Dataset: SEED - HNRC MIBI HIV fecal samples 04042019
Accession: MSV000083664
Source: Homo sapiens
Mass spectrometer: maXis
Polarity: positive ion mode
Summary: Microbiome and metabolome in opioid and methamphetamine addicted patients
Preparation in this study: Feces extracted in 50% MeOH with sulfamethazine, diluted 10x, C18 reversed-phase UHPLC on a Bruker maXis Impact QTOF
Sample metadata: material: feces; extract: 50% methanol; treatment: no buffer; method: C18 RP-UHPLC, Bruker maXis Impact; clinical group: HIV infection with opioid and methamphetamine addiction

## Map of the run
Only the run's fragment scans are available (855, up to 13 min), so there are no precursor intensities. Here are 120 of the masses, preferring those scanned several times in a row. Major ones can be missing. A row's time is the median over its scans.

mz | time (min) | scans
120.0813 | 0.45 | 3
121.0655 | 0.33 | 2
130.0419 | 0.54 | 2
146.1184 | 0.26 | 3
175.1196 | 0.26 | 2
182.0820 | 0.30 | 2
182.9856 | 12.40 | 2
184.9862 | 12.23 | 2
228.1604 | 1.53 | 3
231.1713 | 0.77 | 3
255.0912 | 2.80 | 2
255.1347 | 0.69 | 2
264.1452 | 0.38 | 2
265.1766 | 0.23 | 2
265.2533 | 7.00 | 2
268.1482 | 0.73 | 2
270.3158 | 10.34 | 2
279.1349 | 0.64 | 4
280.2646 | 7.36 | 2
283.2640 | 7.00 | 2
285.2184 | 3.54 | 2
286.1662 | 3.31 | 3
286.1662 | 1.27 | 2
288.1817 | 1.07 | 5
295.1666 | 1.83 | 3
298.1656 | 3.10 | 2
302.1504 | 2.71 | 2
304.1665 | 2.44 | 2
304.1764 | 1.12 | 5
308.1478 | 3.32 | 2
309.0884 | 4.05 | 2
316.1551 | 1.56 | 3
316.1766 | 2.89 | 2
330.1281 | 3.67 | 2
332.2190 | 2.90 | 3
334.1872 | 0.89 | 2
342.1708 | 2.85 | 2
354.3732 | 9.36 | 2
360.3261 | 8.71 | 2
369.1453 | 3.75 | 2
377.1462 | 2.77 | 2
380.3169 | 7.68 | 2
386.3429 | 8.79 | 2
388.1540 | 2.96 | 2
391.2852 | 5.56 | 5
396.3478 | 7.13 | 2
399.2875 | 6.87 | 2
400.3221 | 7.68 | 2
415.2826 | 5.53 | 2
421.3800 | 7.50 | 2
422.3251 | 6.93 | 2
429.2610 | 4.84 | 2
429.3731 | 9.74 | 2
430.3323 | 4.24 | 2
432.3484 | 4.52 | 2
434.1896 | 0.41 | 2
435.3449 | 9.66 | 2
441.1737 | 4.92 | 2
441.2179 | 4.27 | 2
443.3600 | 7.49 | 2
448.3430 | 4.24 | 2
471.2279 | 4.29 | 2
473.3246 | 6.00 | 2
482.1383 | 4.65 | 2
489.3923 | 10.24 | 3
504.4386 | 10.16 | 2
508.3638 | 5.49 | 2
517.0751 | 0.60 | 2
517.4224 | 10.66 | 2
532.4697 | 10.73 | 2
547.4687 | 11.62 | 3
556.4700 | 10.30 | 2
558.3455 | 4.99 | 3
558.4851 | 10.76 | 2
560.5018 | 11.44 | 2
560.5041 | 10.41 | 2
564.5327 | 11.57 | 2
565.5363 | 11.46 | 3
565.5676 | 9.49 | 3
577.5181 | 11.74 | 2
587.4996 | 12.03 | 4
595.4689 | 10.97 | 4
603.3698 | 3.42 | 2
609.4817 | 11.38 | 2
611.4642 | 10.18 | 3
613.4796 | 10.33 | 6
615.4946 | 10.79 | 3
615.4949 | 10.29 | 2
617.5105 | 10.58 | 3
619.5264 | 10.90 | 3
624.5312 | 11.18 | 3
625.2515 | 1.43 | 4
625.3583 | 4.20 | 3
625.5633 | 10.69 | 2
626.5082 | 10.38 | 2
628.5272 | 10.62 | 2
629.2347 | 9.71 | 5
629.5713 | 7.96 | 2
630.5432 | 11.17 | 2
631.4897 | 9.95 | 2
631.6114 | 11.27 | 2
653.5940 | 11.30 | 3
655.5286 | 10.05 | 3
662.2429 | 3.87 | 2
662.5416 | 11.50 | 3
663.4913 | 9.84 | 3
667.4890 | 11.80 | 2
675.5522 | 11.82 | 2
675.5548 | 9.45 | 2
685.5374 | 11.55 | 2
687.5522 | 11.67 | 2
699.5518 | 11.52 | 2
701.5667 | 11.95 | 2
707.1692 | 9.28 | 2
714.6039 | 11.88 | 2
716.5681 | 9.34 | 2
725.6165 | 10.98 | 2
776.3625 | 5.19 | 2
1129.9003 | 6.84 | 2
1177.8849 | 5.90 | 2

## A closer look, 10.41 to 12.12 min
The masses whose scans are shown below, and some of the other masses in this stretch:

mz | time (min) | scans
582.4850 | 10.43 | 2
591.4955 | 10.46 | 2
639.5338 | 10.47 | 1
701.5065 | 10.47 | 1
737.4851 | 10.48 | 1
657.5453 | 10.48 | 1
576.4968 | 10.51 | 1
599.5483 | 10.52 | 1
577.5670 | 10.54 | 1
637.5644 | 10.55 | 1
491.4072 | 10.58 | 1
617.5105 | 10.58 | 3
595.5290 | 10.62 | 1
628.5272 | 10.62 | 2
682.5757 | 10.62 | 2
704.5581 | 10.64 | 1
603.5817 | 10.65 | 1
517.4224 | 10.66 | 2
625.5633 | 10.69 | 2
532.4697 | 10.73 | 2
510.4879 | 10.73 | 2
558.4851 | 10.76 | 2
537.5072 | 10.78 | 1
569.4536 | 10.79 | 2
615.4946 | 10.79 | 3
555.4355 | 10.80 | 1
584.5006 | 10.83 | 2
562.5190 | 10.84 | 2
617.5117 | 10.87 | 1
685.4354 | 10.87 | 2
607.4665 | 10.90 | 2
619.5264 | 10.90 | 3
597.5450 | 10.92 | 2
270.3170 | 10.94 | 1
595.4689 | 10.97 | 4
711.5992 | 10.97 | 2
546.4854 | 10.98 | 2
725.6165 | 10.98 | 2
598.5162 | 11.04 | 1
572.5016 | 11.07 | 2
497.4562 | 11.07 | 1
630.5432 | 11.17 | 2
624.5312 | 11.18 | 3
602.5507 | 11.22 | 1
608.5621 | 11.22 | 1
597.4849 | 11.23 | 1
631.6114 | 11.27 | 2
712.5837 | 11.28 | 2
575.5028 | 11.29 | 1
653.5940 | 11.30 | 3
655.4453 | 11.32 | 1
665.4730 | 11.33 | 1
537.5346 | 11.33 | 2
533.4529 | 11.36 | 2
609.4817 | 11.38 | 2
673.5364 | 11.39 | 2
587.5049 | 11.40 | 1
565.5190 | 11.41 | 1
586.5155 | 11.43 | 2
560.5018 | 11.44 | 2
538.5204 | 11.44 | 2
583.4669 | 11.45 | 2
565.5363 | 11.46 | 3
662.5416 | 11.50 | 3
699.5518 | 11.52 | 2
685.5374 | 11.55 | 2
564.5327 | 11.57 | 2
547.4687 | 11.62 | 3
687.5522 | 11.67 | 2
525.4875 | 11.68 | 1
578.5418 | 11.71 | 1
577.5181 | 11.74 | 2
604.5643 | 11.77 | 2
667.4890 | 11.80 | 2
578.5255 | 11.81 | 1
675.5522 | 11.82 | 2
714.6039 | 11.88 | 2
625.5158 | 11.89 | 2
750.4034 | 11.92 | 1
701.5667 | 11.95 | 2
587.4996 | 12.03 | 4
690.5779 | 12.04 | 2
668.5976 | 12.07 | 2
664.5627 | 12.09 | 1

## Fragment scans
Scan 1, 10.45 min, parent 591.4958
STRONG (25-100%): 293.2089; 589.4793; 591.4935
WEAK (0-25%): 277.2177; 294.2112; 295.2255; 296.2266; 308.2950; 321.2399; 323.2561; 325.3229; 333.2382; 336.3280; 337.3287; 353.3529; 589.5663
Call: Ranked ion formulas (unconfirmed): C32H67N2O7+, score 0.27.

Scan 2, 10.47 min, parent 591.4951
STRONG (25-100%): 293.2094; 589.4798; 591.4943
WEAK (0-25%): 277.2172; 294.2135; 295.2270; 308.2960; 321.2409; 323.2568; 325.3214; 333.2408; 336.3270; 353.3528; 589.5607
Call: Best ion formula, uncertain: C35H68NaO5+. A better scan would help confirm this.

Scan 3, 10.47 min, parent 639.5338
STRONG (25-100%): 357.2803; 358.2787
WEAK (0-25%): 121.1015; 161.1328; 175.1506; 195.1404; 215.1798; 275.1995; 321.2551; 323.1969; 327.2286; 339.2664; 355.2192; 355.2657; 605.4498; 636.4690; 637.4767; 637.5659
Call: Low-mass fragments fit 161.1328 C12H17+, 121.1015 C9H13+.

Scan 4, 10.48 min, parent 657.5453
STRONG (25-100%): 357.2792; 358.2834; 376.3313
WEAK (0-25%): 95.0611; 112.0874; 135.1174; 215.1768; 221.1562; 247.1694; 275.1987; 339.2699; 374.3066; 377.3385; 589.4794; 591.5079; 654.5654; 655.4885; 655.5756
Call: Best ion formula, uncertain: C42H73O5+. A better scan would help confirm this.

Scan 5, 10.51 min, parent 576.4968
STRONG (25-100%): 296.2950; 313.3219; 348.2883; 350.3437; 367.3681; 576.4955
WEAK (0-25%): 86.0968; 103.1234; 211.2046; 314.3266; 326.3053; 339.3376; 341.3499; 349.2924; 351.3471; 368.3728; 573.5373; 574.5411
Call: Low-mass fragments fit 103.1234 C5H15N2+, 86.0968 C5H12N+. Commonly read as 86.0968 (leucine or isoleucine immonium), though other structures fit.

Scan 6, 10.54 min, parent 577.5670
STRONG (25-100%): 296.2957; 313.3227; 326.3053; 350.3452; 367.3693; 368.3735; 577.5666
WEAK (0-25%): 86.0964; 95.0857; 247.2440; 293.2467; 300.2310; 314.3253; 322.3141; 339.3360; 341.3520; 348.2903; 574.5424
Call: Ranked ion formulas (unconfirmed): C37H73N2O2+, score 0.16. Low-mass fragments fit 95.0857 C7H11+, 86.0964 C5H12N+. Commonly read as 86.0964 (leucine or isoleucine immonium), though other structures fit.

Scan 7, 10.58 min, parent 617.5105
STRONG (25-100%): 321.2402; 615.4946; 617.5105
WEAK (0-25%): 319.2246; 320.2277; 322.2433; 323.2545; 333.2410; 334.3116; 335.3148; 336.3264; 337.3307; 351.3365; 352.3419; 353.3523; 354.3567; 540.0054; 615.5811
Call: Ion formula C37H70NaO5+; adduct and structure open. A better scan would help confirm this.

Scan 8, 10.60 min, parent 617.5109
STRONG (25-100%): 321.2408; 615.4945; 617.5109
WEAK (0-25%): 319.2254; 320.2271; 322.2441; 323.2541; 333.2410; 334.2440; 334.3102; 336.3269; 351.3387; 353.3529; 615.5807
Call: Ion formula C37H70NaO5+; adduct and structure open. A better scan would help confirm this.

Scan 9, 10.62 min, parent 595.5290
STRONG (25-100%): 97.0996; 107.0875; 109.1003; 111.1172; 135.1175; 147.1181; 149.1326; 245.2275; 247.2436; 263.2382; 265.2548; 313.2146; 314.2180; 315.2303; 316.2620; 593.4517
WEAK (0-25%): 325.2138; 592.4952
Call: Best ion formula, uncertain: C37H71O5+. This ion alone may not settle the call.
Peak formulas, by exact mass:
m/z 265.2548 C18H33O+
m/z 263.2382 C18H31O+
m/z 247.2436 C18H31+
m/z 245.2275 C18H29+
m/z 149.1326 C11H17+
m/z 147.1181 C11H15+
m/z 135.1175 C10H15+
m/z 111.1172 C8H15+

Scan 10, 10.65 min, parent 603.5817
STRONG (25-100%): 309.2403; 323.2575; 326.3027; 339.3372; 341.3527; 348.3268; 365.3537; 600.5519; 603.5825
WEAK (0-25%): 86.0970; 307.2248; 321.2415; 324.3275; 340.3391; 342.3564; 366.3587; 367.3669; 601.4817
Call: Low-mass fragments fit 86.0970 C5H12N+. Commonly read as 86.0970 (leucine or isoleucine immonium), though other structures fit.

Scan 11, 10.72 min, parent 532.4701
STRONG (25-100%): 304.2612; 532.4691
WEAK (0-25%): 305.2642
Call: C32H63NNaO3+; most likely C32H63NO3 as [M+Na]+. No structure assigned. This ion alone may not settle the call.
Peak formulas, by exact mass:
m/z 532.4691 C32H63NNaO3+ precursor
m/z 304.2612 C18H35NNaO+

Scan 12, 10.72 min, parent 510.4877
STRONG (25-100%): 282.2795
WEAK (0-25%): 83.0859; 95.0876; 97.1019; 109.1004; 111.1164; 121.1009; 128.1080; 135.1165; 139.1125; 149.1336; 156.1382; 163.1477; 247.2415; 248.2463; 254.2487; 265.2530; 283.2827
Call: Comes out with scan 11, and together they fit one molecule, C32H63NO3, as [M+Na]+ there and [M+H]+ here. The ion is then C32H64NO3+.
Peak formulas, by exact mass:
m/z 282.2795 C18H36NO+
m/z 265.2530 C18H33O+
m/z 254.2487 C16H32NO+
m/z 156.1382 C9H18NO+
m/z 149.1336 C11H17+
m/z 139.1125 C9H15O+
m/z 135.1165 C10H15+
m/z 128.1080 C7H14NO+
m/z 121.1009 C9H13+
m/z 111.1164 C8H15+
m/z 97.1019 C7H13+
m/z 83.0859 C6H11+

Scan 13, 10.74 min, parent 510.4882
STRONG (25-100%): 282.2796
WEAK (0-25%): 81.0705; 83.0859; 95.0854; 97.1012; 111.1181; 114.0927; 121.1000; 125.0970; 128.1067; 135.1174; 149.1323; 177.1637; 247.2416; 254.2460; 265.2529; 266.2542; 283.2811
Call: Appears at about the same time as scan 11, and the two masses fit one molecule, C32H63NO3, as [M+Na]+ there and [M+H]+ here. That would make the ion C32H64NO3+.
Peak formulas, by exact mass:
m/z 282.2796 C18H36NO+
m/z 265.2529 C18H33O+
m/z 177.1637 C13H21+
m/z 149.1323 C11H17+
m/z 135.1174 C10H15+
m/z 128.1067 C7H14NO+
m/z 125.0970 C8H13O+
m/z 114.0927 C6H12NO+
m/z 111.1181 C8H15+
m/z 97.1012 C7H13+
m/z 95.0854 C7H11+
m/z 83.0859 C6H11+
m/z 81.0705 C6H9+

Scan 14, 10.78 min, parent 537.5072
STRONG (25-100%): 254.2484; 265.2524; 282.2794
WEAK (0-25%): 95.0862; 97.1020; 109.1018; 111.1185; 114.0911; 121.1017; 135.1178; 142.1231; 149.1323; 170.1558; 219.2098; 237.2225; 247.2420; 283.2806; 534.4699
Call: Low-mass fragments fit 149.1323 C11H17+, 135.1178 C10H15+, 121.1017 C9H13+, 109.1018 C8H13+, 97.1020 C7H13+, 95.0862 C7H11+.

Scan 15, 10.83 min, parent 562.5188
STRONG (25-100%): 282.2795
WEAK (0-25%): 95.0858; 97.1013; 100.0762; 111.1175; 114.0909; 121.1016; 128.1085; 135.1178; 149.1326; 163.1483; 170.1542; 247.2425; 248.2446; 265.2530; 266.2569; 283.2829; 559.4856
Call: C36H68NO3+; most likely C36H67NO3 as [M+H]+. No structure assigned.
Peak formulas, by exact mass:
m/z 282.2795 C18H36NO+
m/z 265.2530 C18H33O+
m/z 247.2425 C18H31+
m/z 170.1542 C10H20NO+
m/z 163.1483 C12H19+
m/z 149.1326 C11H17+
m/z 135.1178 C10H15+
m/z 128.1085 C7H14NO+
m/z 121.1016 C9H13+
m/z 114.0909 C6H12NO+
m/z 111.1175 C8H15+
m/z 100.0762 C5H10NO+
m/z 97.1013 C7H13+
m/z 95.0858 C7H11+

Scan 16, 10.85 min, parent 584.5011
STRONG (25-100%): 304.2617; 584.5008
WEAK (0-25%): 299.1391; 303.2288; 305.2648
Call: Comes out with scan 15, and the two masses fit one molecule, C36H67NO3, as [M+H]+ there and [M+Na]+ here. That would make the ion C36H67NNaO3+.
Peak formulas, by exact mass:
m/z 584.5008 C36H67NNaO3+ precursor
m/z 304.2617 C18H35NNaO+

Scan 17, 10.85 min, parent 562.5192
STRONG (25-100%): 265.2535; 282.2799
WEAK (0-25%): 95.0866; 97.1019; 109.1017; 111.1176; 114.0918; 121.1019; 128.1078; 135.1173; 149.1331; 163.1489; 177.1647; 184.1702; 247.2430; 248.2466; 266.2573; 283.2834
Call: Best ion formula, uncertain: C36H68NO3+.
Peak formulas, by exact mass:
m/z 282.2799 C18H36NO+
m/z 265.2535 C18H33O+
m/z 247.2430 C18H31+
m/z 184.1702 C11H22NO+
m/z 177.1647 C13H21+
m/z 163.1489 C12H19+
m/z 149.1331 C11H17+
m/z 135.1173 C10H15+
m/z 128.1078 C7H14NO+
m/z 121.1019 C9H13+
m/z 114.0918 C6H12NO+
m/z 111.1176 C8H15+
m/z 109.1017 C8H13+
m/z 97.1019 C7H13+
m/z 95.0866 C7H11+

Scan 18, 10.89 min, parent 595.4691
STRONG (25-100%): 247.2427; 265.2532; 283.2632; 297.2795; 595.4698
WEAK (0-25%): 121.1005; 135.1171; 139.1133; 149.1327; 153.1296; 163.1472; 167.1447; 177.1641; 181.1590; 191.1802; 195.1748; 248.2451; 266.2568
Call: Low-mass fragments fit 167.1447 C11H19O+, 149.1327 C11H17+, 135.1171 C10H15+.

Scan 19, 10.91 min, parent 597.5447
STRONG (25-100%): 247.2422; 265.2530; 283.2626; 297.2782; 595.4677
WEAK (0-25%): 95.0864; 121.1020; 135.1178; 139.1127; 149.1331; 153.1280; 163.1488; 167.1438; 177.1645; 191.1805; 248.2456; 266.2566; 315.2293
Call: C37H73O5+; most likely C37H72O5 as [M+H]+. No structure assigned.
Peak formulas, by exact mass:
m/z 265.2530 C18H33O+
m/z 247.2422 C18H31+
m/z 191.1805 C14H23+
m/z 177.1645 C13H21+
m/z 167.1438 C11H19O+
m/z 163.1488 C12H19+
m/z 153.1280 C10H17O+
m/z 149.1331 C11H17+
m/z 139.1127 C9H15O+
m/z 135.1178 C10H15+
m/z 121.1020 C9H13+
m/z 95.0864 C7H11+
Candidates for C37H72O5 [M+H]+, with the chance of each:
(18-methoxy-18-oxooctadecan-7-yl) 12-hydroxyoctadecanoate, CCCCCCC(O)CCCCCCCCCCC(=O)OC(CCCCCC)CCCCCCCCCCC(=O)OC 0.26
none of these 0.74

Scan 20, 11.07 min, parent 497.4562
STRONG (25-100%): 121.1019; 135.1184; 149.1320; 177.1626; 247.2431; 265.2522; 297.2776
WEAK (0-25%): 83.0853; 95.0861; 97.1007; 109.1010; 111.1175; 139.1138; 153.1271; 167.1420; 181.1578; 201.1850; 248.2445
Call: Ion formula C31H61O4+; adduct and structure open.
Peak formulas, by exact mass:
m/z 265.2522 C18H33O+
m/z 247.2431 C18H31+
m/z 201.1850 C12H25O2+
m/z 153.1271 C10H17O+
m/z 135.1184 C10H15+
m/z 121.1019 C9H13+
m/z 111.1175 C8H15+
m/z 109.1010 C8H13+
m/z 97.1007 C7H13+
m/z 95.0861 C7H11+
m/z 83.0853 C6H11+

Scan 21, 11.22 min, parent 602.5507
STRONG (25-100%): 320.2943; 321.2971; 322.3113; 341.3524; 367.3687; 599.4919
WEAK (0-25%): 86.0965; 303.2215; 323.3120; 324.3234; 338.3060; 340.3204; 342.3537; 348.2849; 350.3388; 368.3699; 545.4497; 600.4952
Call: Best ion formula, uncertain: C37H73NNaO3+. This ion alone may not settle the call.

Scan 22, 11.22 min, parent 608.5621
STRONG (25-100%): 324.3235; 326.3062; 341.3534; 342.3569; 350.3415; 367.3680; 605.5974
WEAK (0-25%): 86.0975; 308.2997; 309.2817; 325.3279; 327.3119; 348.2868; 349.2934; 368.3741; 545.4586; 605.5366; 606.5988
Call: Best ion formula, uncertain: C38H74NO4+.

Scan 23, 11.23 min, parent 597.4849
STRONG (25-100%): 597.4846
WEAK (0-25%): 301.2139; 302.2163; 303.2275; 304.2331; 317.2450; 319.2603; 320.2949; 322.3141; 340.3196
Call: C37H66NaO4+; most likely C37H66O4 as [M+Na]+. No structure assigned. This ion alone may not settle the call.
Peak formulas, by exact mass:
m/z 597.4846 C37H66NaO4+ precursor
m/z 319.2603 C19H36NaO2+
m/z 317.2450 C19H34NaO2+
m/z 301.2139 C18H30NaO2+

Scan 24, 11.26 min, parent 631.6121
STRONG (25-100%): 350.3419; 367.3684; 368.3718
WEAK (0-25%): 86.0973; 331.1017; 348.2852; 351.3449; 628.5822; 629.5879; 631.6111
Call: [M+H]+ of C41H78N2O2; a weak lead is N-[5-[[(Z)-octadec-9-enoyl]amino]pentyl]octadec-9-enamide, CCCCCCCCC=CCCCCCCCC(=O)NCCCCCNC(=O)CCCCCCCC=CCCCCCCCC or something close to it.
Peak formulas, by exact mass:
m/z 631.6111 C41H79N2O2+ precursor
m/z 367.3684 C23H47N2O+
m/z 350.3419 C23H44NO+
m/z 86.0973 C5H12N+

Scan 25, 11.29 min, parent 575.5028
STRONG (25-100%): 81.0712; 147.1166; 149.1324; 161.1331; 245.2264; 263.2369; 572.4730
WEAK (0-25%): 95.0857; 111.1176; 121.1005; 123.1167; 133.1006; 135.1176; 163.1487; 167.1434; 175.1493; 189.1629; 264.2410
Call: Elutes with scan 23, and together they fit one molecule, C37H66O4, as [M+Na]+ there and [M+H]+ here. So this ion is probably C37H67O4+.
Peak formulas, by exact mass:
m/z 263.2369 C18H31O+
m/z 245.2264 C18H29+
m/z 175.1493 C13H19+
m/z 167.1434 C11H19O+
m/z 163.1487 C12H19+
m/z 161.1331 C12H17+
m/z 149.1324 C11H17+
m/z 147.1166 C11H15+
m/z 135.1176 C10H15+
m/z 123.1167 C9H15+
m/z 111.1176 C8H15+
m/z 95.0857 C7H11+
m/z 81.0712 C6H9+

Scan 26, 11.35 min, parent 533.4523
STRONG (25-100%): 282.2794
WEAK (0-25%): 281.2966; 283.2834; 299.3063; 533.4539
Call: Ranked ion formulas (unconfirmed): C29H61N2O6+, score 0.11.

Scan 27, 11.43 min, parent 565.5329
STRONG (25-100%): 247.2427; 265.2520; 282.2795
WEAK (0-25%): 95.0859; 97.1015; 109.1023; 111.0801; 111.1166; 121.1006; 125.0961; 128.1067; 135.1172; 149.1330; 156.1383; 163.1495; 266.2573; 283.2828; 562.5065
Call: Ranked ion formulas (unconfirmed): C35H69N2O3+, score 0.12. Low-mass fragments fit 163.1495 C12H19+, 149.1330 C11H17+, 135.1172 C10H15+, 97.1015 C7H13+, 95.0859 C7H11+.

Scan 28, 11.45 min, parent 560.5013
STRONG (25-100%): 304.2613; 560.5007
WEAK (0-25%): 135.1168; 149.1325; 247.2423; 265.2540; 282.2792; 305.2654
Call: Best ion formula, uncertain: C34H67NNaO3+. This ion alone may not settle the call.
Peak formulas, by exact mass:
m/z 560.5007 C34H67NNaO3+ precursor
m/z 304.2613 C18H35NNaO+
m/z 282.2792 C18H36NO+
m/z 265.2540 C18H33O+
m/z 247.2423 C18H31+
m/z 149.1325 C11H17+
m/z 135.1168 C10H15+

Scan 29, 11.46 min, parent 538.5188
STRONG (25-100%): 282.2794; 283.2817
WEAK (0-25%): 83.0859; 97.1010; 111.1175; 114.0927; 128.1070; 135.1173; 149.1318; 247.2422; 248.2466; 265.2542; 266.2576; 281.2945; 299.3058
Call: Best ion formula, uncertain: C34H68NO3+.
Peak formulas, by exact mass:
m/z 282.2794 C18H36NO+
m/z 265.2542 C18H33O+
m/z 247.2422 C18H31+
m/z 135.1173 C10H15+
m/z 128.1070 C7H14NO+
m/z 114.0927 C6H12NO+
m/z 111.1175 C8H15+
m/z 97.1010 C7H13+
m/z 83.0859 C6H11+

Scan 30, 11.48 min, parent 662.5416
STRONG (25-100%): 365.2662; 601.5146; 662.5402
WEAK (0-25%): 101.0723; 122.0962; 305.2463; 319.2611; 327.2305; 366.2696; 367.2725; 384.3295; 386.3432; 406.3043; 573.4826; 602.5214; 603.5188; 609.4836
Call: Mass differences fit C2H4O2 to 602.5214. Low-mass fragments fit 101.0723 C4H9N2O+.

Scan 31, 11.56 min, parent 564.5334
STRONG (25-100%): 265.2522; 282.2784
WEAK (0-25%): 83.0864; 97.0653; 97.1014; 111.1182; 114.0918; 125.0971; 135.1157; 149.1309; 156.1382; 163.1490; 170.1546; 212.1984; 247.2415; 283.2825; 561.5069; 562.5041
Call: Best ion formula, uncertain: C36H70NO3+.

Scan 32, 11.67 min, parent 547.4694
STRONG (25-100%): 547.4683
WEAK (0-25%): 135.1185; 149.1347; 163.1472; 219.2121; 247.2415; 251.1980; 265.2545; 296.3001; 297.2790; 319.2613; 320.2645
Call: Ranked ion formulas (unconfirmed): C30H63N2O6+, score 0.13.

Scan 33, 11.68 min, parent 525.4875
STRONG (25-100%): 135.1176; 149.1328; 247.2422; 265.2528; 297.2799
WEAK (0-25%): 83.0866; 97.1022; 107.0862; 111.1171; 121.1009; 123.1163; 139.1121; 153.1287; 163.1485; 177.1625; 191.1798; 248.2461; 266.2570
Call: Best ion formula, uncertain: C33H65O4+.
Peak formulas, by exact mass:
m/z 297.2799 C19H37O2+
m/z 265.2528 C18H33O+
m/z 247.2422 C18H31+
m/z 191.1798 C14H23+
m/z 163.1485 C12H19+
m/z 153.1287 C10H17O+
m/z 149.1328 C11H17+
m/z 139.1121 C9H15O+
m/z 135.1176 C10H15+
m/z 121.1009 C9H13+
m/z 111.1171 C8H15+
m/z 107.0862 C8H11+
m/z 97.1022 C7H13+
m/z 83.0866 C6H11+

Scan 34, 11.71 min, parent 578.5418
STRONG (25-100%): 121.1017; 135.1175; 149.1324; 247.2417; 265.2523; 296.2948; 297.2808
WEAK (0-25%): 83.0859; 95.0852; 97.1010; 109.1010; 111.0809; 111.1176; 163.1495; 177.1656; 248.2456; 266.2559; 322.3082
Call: Low-mass fragments fit 163.1495 C12H19+, 149.1324 C11H17+, 135.1175 C10H15+, 121.1017 C9H13+, 111.1176 C8H15+, 109.1010 C8H13+, 97.1010 C7H13+, 95.0852 C7H11+, 83.0859 C6H11+.

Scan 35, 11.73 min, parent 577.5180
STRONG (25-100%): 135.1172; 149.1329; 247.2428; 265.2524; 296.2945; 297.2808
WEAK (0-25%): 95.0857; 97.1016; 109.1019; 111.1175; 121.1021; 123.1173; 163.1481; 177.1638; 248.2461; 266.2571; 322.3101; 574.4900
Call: Ion formula C37H69O4+; adduct and structure open.
Peak formulas, by exact mass:
m/z 297.2808 C19H37O2+
m/z 265.2524 C18H33O+
m/z 247.2428 C18H31+
m/z 177.1638 C13H21+
m/z 163.1481 C12H19+
m/z 149.1329 C11H17+
m/z 135.1172 C10H15+
m/z 123.1173 C9H15+
m/z 121.1021 C9H13+
m/z 111.1175 C8H15+
m/z 109.1019 C8H13+
m/z 97.1016 C7H13+
m/z 95.0857 C7H11+

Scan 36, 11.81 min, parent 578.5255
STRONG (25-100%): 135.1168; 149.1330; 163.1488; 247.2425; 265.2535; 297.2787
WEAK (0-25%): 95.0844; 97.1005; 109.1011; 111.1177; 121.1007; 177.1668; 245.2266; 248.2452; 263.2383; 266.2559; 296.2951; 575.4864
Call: Best ion formula, uncertain: C37H69O4+. What was isolated is the M+1 isotope of that ion.

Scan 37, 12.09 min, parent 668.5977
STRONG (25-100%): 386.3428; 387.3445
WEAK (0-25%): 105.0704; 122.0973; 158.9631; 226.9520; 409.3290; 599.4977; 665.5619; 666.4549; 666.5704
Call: Low-mass fragments fit 122.0973 C8H12N+, 105.0704 C8H9+.

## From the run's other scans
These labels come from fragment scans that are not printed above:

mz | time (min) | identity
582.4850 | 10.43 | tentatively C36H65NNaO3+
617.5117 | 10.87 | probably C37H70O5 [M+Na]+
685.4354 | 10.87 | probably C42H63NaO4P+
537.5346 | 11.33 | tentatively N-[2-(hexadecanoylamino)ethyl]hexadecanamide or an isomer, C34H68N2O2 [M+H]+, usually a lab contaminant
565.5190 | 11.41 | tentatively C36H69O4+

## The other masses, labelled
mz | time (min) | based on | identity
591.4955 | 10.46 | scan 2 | tentatively C35H68NaO5+
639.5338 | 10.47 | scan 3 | no label
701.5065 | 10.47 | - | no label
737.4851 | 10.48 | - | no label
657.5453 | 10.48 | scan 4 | tentatively C42H73O5+
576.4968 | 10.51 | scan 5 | no label
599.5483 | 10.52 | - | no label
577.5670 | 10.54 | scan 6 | no label
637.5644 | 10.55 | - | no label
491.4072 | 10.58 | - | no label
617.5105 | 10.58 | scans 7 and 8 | probably C37H70NaO5+
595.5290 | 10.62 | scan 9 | tentatively C37H71O5+
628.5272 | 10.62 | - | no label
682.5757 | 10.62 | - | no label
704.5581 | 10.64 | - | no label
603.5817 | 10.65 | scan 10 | no label
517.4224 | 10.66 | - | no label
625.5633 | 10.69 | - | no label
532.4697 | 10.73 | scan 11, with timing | probably [M+Na]+ of the molecule that gives 510.4879 (C32H63NO3)
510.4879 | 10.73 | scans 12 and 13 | probably C32H63NO3 [M+H]+
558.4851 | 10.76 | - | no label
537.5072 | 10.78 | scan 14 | no label
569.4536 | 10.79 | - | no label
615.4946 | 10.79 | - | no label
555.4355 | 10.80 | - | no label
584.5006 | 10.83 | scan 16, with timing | probably [M+Na]+ of the molecule that gives 562.5190 (C36H67NO3)
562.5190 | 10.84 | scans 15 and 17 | probably C36H67NO3 [M+H]+
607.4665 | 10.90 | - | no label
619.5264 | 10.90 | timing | probably [M+Na]+ of the molecule that gives 597.5450 (C37H72O5)
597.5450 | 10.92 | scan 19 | probably C37H72O5 [M+H]+
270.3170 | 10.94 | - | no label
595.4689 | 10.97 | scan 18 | no label
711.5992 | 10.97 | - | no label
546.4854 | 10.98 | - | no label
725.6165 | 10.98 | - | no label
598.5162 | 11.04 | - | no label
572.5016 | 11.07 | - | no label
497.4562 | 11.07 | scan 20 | C31H61O4+
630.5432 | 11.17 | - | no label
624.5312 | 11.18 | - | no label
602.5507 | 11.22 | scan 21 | tentatively C37H73NNaO3+
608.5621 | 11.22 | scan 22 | tentatively C38H74NO4+
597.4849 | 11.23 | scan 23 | probably C37H66O4 [M+Na]+
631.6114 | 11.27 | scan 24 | tentatively N-[5-[[(Z)-octadec-9-enoyl]amino]pentyl]octadec-9-enamide or an isomer, C41H78N2O2 [M+H]+, usually a lab contaminant
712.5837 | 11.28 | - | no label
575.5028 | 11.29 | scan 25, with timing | probably [M+H]+ of the molecule that gives 597.4849 (C37H66O4)
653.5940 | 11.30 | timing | probably [M+Na]+ of the molecule that gives 631.6114 (C41H78N2O2), usually a lab contaminant
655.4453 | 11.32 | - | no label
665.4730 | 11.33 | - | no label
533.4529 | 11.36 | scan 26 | no label
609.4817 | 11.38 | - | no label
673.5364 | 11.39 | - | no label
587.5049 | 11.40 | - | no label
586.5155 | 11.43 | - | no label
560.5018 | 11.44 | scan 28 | tentatively C34H67NNaO3+
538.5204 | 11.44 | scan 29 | tentatively C34H68NO3+
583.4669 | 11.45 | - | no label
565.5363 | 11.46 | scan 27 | no label
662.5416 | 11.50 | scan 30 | no label
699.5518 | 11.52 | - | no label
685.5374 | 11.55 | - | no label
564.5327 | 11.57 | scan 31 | tentatively C36H70NO3+
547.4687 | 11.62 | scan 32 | no label
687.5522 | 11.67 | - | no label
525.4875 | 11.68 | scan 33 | tentatively C33H65O4+
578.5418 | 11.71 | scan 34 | no label
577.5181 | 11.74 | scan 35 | C37H69O4+
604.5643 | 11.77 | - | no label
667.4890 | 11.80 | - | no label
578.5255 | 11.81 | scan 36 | perhaps an isotope peak of C37H69O4+
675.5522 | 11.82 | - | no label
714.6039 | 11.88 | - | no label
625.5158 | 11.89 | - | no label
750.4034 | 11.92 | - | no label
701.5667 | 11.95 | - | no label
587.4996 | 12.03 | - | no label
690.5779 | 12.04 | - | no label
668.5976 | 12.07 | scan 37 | no label
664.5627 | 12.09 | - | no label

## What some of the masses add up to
- At 10.73 min, 2 masses probably come from one molecule, C32H63NO3: 510.4879 [M+H]+ and 532.4697 [M+Na]+.
- At 10.84 min, 2 masses probably come from one molecule, C36H67NO3: 562.5190 [M+H]+ and 584.5006 [M+Na]+.
- At 10.92 min, 2 masses probably come from one molecule, C37H72O5: 597.5450 [M+H]+ and 619.5264 [M+Na]+.
- At 11.23 min, 2 masses probably come from one molecule, C37H66O4: 597.4849 [M+Na]+ and 575.5028 [M+H]+.
- At 11.27 min, 2 masses probably come from one molecule, tentatively N-[5-[[(Z)-octadec-9-enoyl]amino]pentyl]octadec-9-enamide or an isomer (C41H78N2O2), usually a lab contaminant: 631.6114 [M+H]+ and 653.5940 [M+Na]+.